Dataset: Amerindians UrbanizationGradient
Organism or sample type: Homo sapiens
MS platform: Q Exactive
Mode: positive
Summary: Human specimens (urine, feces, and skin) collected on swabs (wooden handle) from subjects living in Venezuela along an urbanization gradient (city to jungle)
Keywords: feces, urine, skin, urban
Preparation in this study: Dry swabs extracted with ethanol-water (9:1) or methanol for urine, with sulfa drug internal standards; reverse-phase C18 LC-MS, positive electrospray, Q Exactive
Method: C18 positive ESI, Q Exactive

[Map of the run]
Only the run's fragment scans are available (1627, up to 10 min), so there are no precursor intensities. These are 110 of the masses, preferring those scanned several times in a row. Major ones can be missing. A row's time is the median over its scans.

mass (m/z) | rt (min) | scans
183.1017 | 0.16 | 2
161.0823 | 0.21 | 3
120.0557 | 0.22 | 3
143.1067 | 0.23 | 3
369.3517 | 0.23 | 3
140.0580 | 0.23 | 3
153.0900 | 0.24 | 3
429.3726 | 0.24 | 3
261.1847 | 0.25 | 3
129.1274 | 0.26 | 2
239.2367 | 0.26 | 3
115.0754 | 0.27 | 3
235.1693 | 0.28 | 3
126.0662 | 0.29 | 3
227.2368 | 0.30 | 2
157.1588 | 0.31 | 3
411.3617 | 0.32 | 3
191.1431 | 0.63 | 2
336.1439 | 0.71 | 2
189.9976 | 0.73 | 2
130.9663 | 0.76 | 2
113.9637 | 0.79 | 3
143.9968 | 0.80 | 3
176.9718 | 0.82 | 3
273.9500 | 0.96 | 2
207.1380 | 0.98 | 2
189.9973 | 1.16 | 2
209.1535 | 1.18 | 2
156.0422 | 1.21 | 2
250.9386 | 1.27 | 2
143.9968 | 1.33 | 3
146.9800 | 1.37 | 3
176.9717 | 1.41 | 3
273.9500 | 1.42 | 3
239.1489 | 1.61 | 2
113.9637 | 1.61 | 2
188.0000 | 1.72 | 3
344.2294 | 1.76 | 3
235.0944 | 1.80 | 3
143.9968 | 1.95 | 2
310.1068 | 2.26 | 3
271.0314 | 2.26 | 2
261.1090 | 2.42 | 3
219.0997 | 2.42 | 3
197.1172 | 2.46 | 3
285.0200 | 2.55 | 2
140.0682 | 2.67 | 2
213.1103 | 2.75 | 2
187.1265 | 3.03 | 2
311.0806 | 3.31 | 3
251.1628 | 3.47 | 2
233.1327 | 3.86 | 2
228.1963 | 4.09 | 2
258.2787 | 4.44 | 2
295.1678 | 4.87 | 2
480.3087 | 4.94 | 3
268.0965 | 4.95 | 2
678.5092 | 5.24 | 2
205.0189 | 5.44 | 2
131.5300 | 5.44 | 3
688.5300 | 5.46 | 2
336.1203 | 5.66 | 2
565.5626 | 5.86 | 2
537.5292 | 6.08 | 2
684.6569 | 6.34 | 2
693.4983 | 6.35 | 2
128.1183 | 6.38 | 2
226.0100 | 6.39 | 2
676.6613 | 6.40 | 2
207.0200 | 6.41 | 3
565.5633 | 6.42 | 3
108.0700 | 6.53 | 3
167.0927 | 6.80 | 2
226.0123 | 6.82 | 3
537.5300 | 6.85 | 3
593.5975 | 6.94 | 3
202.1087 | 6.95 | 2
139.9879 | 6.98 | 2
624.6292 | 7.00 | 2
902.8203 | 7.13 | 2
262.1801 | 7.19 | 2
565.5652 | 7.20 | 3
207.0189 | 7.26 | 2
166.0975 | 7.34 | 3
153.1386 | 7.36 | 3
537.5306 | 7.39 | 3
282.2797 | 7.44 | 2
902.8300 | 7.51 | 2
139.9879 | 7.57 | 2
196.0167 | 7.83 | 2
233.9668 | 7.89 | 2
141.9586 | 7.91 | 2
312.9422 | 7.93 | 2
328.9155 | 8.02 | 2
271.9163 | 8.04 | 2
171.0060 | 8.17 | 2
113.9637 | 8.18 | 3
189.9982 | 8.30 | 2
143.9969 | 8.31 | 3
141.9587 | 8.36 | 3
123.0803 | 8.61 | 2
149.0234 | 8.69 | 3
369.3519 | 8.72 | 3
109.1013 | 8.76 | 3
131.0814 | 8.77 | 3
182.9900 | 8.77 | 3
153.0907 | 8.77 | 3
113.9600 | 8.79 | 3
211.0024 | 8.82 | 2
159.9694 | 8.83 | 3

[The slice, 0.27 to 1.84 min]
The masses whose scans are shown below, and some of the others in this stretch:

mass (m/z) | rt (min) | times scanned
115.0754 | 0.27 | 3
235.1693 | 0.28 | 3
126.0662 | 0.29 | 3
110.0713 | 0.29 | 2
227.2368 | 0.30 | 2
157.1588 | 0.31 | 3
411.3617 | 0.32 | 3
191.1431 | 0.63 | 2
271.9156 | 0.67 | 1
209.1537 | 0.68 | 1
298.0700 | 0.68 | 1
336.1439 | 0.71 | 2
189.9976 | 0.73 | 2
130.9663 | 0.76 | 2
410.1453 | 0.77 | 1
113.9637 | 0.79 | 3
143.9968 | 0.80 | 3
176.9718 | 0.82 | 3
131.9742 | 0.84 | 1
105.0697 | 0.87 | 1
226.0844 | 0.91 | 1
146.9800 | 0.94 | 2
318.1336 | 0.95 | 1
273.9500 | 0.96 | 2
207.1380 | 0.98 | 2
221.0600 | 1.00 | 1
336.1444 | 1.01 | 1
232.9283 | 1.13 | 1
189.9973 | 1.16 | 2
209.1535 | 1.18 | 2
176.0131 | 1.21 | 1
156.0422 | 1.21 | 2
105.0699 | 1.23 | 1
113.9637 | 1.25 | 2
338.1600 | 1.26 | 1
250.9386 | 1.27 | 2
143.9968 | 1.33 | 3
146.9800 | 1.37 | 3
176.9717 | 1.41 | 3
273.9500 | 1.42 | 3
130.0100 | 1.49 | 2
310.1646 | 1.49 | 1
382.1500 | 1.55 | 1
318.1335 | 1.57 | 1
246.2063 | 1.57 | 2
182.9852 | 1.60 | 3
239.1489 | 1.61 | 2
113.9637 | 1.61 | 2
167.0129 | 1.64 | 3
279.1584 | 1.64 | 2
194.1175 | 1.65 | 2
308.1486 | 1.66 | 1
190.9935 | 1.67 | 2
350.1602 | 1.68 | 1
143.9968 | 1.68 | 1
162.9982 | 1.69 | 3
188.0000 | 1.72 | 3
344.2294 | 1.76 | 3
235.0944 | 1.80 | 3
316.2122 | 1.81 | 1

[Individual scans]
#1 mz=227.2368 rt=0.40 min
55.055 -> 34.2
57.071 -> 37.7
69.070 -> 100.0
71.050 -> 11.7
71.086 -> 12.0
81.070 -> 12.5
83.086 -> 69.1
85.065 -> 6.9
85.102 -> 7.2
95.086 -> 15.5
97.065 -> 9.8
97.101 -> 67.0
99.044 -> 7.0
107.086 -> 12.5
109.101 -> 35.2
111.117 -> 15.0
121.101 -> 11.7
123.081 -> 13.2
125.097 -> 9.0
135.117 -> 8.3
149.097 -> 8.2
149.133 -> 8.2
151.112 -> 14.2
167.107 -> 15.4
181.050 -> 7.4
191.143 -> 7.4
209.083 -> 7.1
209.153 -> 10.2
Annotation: Ion C15H31O+, likely [M+H]+ of C15H30O; structure open.
Peaks:
- 111.117 C8H15+
- 109.101 C8H13+
- 97.101 C7H13+
- 95.086 C7H11+
- 85.102 C6H13+
- 85.065 C5H9O+
- 83.086 C6H11+
- 81.070 C6H9+
- 71.086 C5H11+
- 71.050 C4H7O+
- 69.070 C5H9+
- 57.071 C4H9+
- 55.055 C4H7+

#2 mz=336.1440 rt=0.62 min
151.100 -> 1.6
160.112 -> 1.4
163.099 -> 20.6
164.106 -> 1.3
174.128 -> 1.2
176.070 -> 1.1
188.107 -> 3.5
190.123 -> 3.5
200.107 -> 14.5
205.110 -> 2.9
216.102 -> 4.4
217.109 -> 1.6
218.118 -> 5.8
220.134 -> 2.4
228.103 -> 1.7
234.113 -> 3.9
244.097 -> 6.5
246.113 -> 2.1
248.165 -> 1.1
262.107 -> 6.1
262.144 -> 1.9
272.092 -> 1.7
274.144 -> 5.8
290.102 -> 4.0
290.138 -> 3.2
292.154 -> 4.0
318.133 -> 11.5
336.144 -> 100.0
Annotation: Ion C17H22NO6+, likely [M+H]+ of C17H21NO6; structure open.
Peaks:
- 336.144 C17H22NO6+ (precursor)
- 318.133 C17H20NO5+ (loss of H2O)
- 292.154 C16H22NO4+ (loss of CO2)
- 290.138 C16H20NO4+ (loss of CH2O2)
- 290.102 C15H16NO5+ (loss of C2H6O)
- 274.144 C16H20NO3+ (loss of CH2O3)
- 272.092 C15H14NO4+
- 262.144 C15H20NO3+ (loss of C2H2O3)
- 262.107 C14H16NO4+ (loss of C3H6O2)
- 248.165 C15H22NO2+ (loss of C2O4)
- 246.113 C14H16NO3+ (loss of C3H6O3)
- 244.097 C14H14NO3+ (loss of C3H8O3)
- 234.113 C13H16NO3+
- 228.103 C14H14NO2+
- 220.134 C13H18NO2+
- 218.118 C13H16NO2+
- 216.102 C13H14NO2+
- 205.110 C12H15NO2+•
- 200.107 C13H14NO+
- 190.123 C12H16NO+
- 188.107 C12H14NO+
- 176.070 C10H10NO2+
- 174.128 C12H16N+
- 163.099 C10H13NO+•
- 160.112 C11H14N+

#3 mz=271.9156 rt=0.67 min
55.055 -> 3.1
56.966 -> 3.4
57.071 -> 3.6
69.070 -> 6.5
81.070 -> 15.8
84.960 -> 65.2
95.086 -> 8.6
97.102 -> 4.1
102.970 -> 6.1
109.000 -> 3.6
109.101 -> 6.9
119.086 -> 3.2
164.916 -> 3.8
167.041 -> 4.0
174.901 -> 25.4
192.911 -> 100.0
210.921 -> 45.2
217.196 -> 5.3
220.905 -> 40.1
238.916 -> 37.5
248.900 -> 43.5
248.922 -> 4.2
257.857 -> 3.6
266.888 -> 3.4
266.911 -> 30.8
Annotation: Likely inorganic or metal-containing ion.

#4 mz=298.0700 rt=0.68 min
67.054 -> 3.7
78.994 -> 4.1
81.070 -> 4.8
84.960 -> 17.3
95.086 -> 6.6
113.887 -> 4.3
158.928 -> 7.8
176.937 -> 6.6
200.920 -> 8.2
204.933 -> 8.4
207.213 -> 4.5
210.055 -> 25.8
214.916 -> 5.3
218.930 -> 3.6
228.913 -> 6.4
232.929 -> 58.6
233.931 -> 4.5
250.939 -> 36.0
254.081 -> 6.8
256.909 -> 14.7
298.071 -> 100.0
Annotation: Precursor loses CO2 to 254.081. By mass alone: 95.086 C7H11+, 81.070 C6H9+, 67.054 C5H7+. No formula scored well. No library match.

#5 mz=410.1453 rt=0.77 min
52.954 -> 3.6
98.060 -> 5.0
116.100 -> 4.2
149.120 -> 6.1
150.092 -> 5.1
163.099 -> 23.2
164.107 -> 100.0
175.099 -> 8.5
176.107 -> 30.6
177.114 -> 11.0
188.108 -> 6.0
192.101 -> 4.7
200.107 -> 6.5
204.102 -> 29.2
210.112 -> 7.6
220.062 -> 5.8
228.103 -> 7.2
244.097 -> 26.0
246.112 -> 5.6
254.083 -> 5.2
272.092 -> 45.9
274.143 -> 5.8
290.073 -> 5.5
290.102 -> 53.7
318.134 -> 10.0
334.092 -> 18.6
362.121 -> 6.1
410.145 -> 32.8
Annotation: Candidate ion formulas, none certain: C19H24NO9+, score 0.87. Assuming C19H24NO9+: fragments: 334.092 C16H16NO7+, 318.134 C17H20NO5+, 290.102 C15H16NO5+, 274.143 C16H20NO3+, 272.092 C15H14NO4+, 246.112 C14H16NO3+, 244.097 C14H14NO3+, 228.103 C14H14NO2+, 210.112 C11H16NO3+, 204.102 C12H14NO2+, 200.107 C13H14NO+, 188.108 C12H14NO+, 176.107 C11H14NO+, 164.107 C10H14NO+, 150.092 C9H12NO+. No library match.

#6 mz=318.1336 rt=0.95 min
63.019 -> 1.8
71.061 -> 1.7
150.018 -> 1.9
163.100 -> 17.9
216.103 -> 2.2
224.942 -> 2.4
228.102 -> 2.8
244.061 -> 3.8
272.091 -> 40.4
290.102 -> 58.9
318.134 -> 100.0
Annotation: Ion formula probably C17H20NO5+.
Peaks:
- 318.134 C17H20NO5+ (precursor)
- 290.102 C15H16NO5+ (loss of C2H4)
- 272.091 C15H14NO4+ (loss of C2H6O)
- 244.061 C13H10NO4+ (loss of C4H10O)
- 228.102 C14H14NO2+ (loss of C3H6O3)
- 163.100 C10H13NO+•

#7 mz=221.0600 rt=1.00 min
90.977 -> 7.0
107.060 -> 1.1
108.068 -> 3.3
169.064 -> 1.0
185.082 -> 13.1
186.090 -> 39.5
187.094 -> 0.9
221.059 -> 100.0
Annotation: Ion C10H10ClN4+, likely [M+H]+ of C10H9ClN4; structure open.
Peaks:
- 221.059 C10H10ClN4+ (precursor)
- 186.090 C10H10N4+•
- 185.082 C10H9N4+ (loss of HCl)
Chance of each structure for C10H9ClN4 [M+H]+:
- 4-N-(5-chloropyrimidin-2-yl)benzene-1,4-diamine, Nc1ccc(Nc2ncc(Cl)cn2)cc1: 27%
- Nc1ccc(Nc2nccc(Cl)n2)cc1 (in silico): 12%
- 4-N-(6-chloropyridazin-3-yl)benzene-1,4-diamine, Nc1ccc(Nc2ccc(Cl)nn2)cc1: 3%
- something else: 58%

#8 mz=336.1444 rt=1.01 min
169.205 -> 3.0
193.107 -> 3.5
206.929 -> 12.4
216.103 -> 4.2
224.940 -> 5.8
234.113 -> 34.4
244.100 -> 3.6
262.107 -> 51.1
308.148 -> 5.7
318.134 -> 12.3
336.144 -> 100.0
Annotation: Ion C17H22NO6+, likely [M+H]+ of C17H21NO6; structure open.
Peaks:
- 336.144 C17H22NO6+ (precursor)
- 318.134 C17H20NO5+ (loss of H2O)
- 308.148 C16H22NO5+ (loss of CO)
- 262.107 C14H16NO4+ (loss of C3H6O2)
- 234.113 C13H16NO3+
- 216.103 C13H14NO2+
- 193.107 C8H17O5+

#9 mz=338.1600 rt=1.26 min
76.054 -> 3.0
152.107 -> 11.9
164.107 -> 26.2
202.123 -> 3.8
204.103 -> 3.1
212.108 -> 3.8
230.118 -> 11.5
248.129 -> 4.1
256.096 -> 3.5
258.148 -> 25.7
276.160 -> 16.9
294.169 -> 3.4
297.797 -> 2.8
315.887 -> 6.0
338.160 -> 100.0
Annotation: Candidate ion formulas, none certain: C17H24NO6+, score 0.86. Assuming C17H24NO6+: fragment formulas: 276.160 C16H22NO3+, 258.148 C16H20NO2+, 256.096 C15H14NO3+, 248.129 C14H18NO3+, 230.118 C14H16NO2+, 212.108 C14H14NO+, 204.103 C12H14NO2+, 202.123 C13H16NO+, 164.107 C10H14NO+, 152.107 C9H14NO+. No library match.

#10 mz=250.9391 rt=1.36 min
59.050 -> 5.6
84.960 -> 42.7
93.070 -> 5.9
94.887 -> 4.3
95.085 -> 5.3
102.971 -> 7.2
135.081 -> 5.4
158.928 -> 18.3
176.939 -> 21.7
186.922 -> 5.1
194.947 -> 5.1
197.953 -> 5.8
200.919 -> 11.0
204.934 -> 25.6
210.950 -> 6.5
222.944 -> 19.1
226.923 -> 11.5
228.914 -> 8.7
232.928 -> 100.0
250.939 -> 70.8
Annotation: Likely inorganic or metal-containing ion.

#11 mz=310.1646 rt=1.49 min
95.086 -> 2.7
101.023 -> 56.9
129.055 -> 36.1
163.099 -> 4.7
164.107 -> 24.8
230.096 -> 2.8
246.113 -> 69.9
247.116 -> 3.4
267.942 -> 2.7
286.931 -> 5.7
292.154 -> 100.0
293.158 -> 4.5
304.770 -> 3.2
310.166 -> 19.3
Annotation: Ion formula C16H24NO5+; adduct and structure open.
Peaks:
- 310.166 C16H24NO5+ (precursor)
- 292.154 C16H22NO4+ (loss of H2O)
- 246.113 C14H16NO3+
- 164.107 C10H14NO+
- 129.055 C6H9O3+
- 101.023 C4H5O3+

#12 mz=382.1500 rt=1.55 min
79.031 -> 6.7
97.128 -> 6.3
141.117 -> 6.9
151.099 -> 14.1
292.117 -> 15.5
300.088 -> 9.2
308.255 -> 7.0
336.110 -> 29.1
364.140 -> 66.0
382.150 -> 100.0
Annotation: Ion C18H24NO8+, likely [M+H]+ of C18H23NO8; structure open.
Peaks:
- 382.150 C18H24NO8+ (precursor)
- 364.140 C18H22NO7+ (loss of H2O)
- 300.088 C16H14NO5+
- 292.117 C15H18NO5+ (loss of C3H6O3)
- 151.099 C9H13NO+•

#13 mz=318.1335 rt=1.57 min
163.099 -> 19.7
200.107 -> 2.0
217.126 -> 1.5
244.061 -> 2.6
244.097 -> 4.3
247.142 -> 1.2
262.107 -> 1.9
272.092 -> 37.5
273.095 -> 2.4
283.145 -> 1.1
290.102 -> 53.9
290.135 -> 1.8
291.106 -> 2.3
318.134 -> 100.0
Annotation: Ion C17H20NO5+, likely [M+H]+ of C17H19NO5; structure open.
Peaks:
- 318.134 C17H20NO5+ (precursor)
- 290.102 C15H16NO5+ (loss of C2H4)
- 272.092 C15H14NO4+ (loss of C2H6O)
- 244.097 C14H14NO3+ (loss of C3H6O2)
- 244.061 C13H10NO4+ (loss of C4H10O)
- 163.099 C10H13NO+•

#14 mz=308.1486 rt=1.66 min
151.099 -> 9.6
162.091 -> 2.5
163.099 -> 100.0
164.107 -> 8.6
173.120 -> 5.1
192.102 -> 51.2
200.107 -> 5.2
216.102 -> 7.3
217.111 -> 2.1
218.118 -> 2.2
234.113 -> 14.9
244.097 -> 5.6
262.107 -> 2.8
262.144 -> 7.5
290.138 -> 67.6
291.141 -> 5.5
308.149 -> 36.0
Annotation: Ion formula C16H22NO5+; adduct and structure open.
Peaks:
- 308.149 C16H22NO5+ (precursor)
- 290.138 C16H20NO4+ (loss of H2O)
- 262.144 C15H20NO3+ (loss of CH2O2)
- 244.097 C14H14NO3+
- 234.113 C13H16NO3+ (loss of C3H6O2)
- 216.102 C13H14NO2+ (loss of C3H8O3)
- 200.107 C13H14NO+
- 192.102 C11H14NO2+
- 164.107 C10H14NO+
- 163.099 C10H13NO+•

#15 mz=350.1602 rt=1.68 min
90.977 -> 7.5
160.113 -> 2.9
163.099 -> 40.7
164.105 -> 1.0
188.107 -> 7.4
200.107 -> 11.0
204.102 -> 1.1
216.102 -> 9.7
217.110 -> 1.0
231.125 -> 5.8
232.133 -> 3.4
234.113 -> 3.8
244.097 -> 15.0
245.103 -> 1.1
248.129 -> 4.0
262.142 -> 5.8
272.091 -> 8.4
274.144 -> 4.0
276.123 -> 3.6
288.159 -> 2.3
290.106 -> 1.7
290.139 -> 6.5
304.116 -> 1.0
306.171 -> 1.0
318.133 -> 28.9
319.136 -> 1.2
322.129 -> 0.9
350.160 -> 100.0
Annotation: Ion C18H24NO6+, likely [M+H]+ of C18H23NO6; structure open.
Peaks:
- 350.160 C18H24NO6+ (precursor)
- 318.133 C17H20NO5+ (loss of CH4O)
- 290.139 C16H20NO4+ (loss of C2H4O2)
- 288.159 C17H22NO3+ (loss of CH2O3)
- 276.123 C15H18NO4+ (loss of C3H6O2)
- 274.144 C16H20NO3+ (loss of C2H4O3)
- 272.091 C15H14NO4+
- 248.129 C14H18NO3+
- 244.097 C14H14NO3+
- 234.113 C13H16NO3+
- 232.133 C14H18NO2+
- 231.125 C14H17NO2+•
- 216.102 C13H14NO2+
- 200.107 C13H14NO+
- 188.107 C12H14NO+
- 163.099 C10H13NO+•
- 160.113 C11H14N+

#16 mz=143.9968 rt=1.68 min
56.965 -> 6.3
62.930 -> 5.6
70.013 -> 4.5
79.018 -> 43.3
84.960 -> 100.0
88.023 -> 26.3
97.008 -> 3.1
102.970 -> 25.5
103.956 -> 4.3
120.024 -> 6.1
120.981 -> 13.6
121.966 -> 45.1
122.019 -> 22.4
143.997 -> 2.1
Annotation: Likely inorganic or metal-containing ion. This scan alone may not settle the call.

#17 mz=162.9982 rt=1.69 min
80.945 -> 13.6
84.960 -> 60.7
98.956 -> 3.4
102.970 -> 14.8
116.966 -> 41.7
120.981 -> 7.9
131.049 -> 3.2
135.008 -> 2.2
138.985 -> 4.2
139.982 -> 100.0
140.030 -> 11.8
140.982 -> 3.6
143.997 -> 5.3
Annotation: Likely inorganic or metal-containing ion. This scan alone may not settle the call.

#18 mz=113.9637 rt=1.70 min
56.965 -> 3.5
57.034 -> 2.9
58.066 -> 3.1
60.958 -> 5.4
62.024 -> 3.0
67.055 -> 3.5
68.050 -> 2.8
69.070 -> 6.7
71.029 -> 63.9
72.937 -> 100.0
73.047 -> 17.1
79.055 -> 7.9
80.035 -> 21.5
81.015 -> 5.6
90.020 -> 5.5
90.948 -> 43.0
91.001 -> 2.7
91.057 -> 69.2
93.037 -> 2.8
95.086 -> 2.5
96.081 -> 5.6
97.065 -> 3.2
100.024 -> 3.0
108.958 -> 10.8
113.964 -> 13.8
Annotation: Reads as iron adduct ion (FeC2H4NO+).

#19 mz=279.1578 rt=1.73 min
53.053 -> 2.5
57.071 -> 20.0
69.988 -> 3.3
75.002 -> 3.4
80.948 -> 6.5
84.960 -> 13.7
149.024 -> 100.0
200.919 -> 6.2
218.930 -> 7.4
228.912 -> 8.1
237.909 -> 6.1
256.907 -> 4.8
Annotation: [M+H]+ of C16H22O4; probably Diisobutyl phthalate, CC(C)COC(=O)c1ccccc1C(=O)OCC(C)C or a near isomer. Class: Benzene and substituted derivatives.
Peaks:
- 149.024 C8H5O3+
- 57.071 C4H9+

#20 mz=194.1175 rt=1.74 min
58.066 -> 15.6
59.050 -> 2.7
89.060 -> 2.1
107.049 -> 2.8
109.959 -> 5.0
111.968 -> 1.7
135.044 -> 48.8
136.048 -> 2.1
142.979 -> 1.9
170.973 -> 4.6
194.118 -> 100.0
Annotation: [M]+ of C11H16NO2; best candidate, uncertain: (4-carboxyphenyl)methyl-trimethylazanium, C[N+](C)(C)Cc1ccc(C(=O)O)cc1.
Peaks:
- 194.118 C11H16NO2+ (precursor)
- 135.044 C8H7O2+ (loss of C3H9N)
- 107.049 C7H7O+ (loss of C4H9NO)
- 59.050 C3H7O+
- 58.066 C3H8N+
Chance of each structure for C11H16NO2 [M]+:
- (4-carboxyphenyl)methyl-trimethylazanium, C[N+](C)(C)Cc1ccc(C(=O)O)cc1: 56%
- (3-carboxyphenyl)methyl-trimethylazanium, C[N+](C)(C)Cc1cccc(C(=O)O)c1: 6%
- something else: 38%

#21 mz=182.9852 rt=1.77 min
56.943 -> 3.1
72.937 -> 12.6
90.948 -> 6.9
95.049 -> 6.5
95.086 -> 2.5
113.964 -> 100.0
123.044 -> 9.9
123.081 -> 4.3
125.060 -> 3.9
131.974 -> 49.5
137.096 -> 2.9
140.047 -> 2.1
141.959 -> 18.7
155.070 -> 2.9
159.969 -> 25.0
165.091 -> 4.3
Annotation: Reads as iron adduct ion (FeC5H7N2O2+).

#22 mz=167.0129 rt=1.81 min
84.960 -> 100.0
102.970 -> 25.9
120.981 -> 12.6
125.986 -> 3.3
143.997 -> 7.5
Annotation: Likely inorganic or metal-containing ion.

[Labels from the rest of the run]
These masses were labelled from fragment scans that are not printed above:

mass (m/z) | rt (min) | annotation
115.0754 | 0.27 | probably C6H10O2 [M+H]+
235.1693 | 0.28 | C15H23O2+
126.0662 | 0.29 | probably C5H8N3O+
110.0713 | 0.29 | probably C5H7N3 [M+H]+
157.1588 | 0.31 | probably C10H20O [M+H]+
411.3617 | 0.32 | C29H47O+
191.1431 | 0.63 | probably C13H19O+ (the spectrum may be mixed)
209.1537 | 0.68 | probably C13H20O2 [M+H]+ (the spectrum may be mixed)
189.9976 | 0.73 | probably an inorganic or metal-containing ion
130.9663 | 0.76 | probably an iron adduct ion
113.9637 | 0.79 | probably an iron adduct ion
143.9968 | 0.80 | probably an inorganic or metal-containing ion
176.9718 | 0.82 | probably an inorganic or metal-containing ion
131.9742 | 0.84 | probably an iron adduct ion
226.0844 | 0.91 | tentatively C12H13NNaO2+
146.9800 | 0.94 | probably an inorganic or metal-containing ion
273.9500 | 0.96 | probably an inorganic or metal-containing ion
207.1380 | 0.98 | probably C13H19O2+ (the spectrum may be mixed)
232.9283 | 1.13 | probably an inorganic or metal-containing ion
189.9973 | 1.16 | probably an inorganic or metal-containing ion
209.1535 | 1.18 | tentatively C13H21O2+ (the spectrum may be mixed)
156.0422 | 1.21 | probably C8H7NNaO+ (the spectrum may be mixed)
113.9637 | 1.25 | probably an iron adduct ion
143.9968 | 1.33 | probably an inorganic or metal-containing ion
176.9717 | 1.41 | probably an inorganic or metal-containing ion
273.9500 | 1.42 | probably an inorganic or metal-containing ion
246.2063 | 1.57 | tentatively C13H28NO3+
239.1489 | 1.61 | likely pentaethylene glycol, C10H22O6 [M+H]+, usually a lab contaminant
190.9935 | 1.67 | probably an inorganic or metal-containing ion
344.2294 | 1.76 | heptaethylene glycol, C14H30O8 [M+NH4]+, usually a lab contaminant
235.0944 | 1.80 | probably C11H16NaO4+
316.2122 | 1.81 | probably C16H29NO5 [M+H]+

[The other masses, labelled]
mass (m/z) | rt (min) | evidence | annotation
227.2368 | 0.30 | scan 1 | probably C15H30O [M+H]+
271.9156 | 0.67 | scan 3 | probably an inorganic or metal-containing ion
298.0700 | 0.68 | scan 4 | unlabelled
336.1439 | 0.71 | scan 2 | probably C17H21NO6 [M+H]+
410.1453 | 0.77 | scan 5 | unlabelled
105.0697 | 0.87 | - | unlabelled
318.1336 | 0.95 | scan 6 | tentatively C17H20NO5+
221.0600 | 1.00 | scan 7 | probably C10H9ClN4 [M+H]+
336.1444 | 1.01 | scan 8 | probably C17H21NO6 [M+H]+
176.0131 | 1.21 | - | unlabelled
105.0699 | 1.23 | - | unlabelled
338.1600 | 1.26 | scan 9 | unlabelled
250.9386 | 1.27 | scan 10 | probably an inorganic or metal-containing ion
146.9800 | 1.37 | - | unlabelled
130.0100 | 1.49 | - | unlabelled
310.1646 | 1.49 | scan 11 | C16H24NO5+
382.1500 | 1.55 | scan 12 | probably C18H23NO8 [M+H]+
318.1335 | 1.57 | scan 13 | probably C17H19NO5 [M+H]+
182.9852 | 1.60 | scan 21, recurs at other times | probably an iron adduct ion (perhaps background, or a peak's tail)
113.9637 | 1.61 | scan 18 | probably an iron adduct ion
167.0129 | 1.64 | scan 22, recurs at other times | probably an inorganic or metal-containing ion (perhaps background, or a peak's tail)
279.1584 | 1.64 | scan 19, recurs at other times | likely Diisobutyl phthalate or an isomer, C16H22O4 [M+H]+, usually a lab contaminant (perhaps background, or a peak's tail)
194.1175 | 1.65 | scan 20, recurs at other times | tentatively (4-carboxyphenyl)methyl-trimethylazanium, C11H16NO2 [M]+, usually a lab contaminant (perhaps background, or a peak's tail)
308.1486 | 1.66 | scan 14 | C16H22NO5+
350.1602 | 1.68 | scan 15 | probably C18H23NO6 [M+H]+
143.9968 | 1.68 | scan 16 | probably an inorganic or metal-containing ion
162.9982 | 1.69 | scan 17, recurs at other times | probably an inorganic or metal-containing ion (perhaps background, or a peak's tail)
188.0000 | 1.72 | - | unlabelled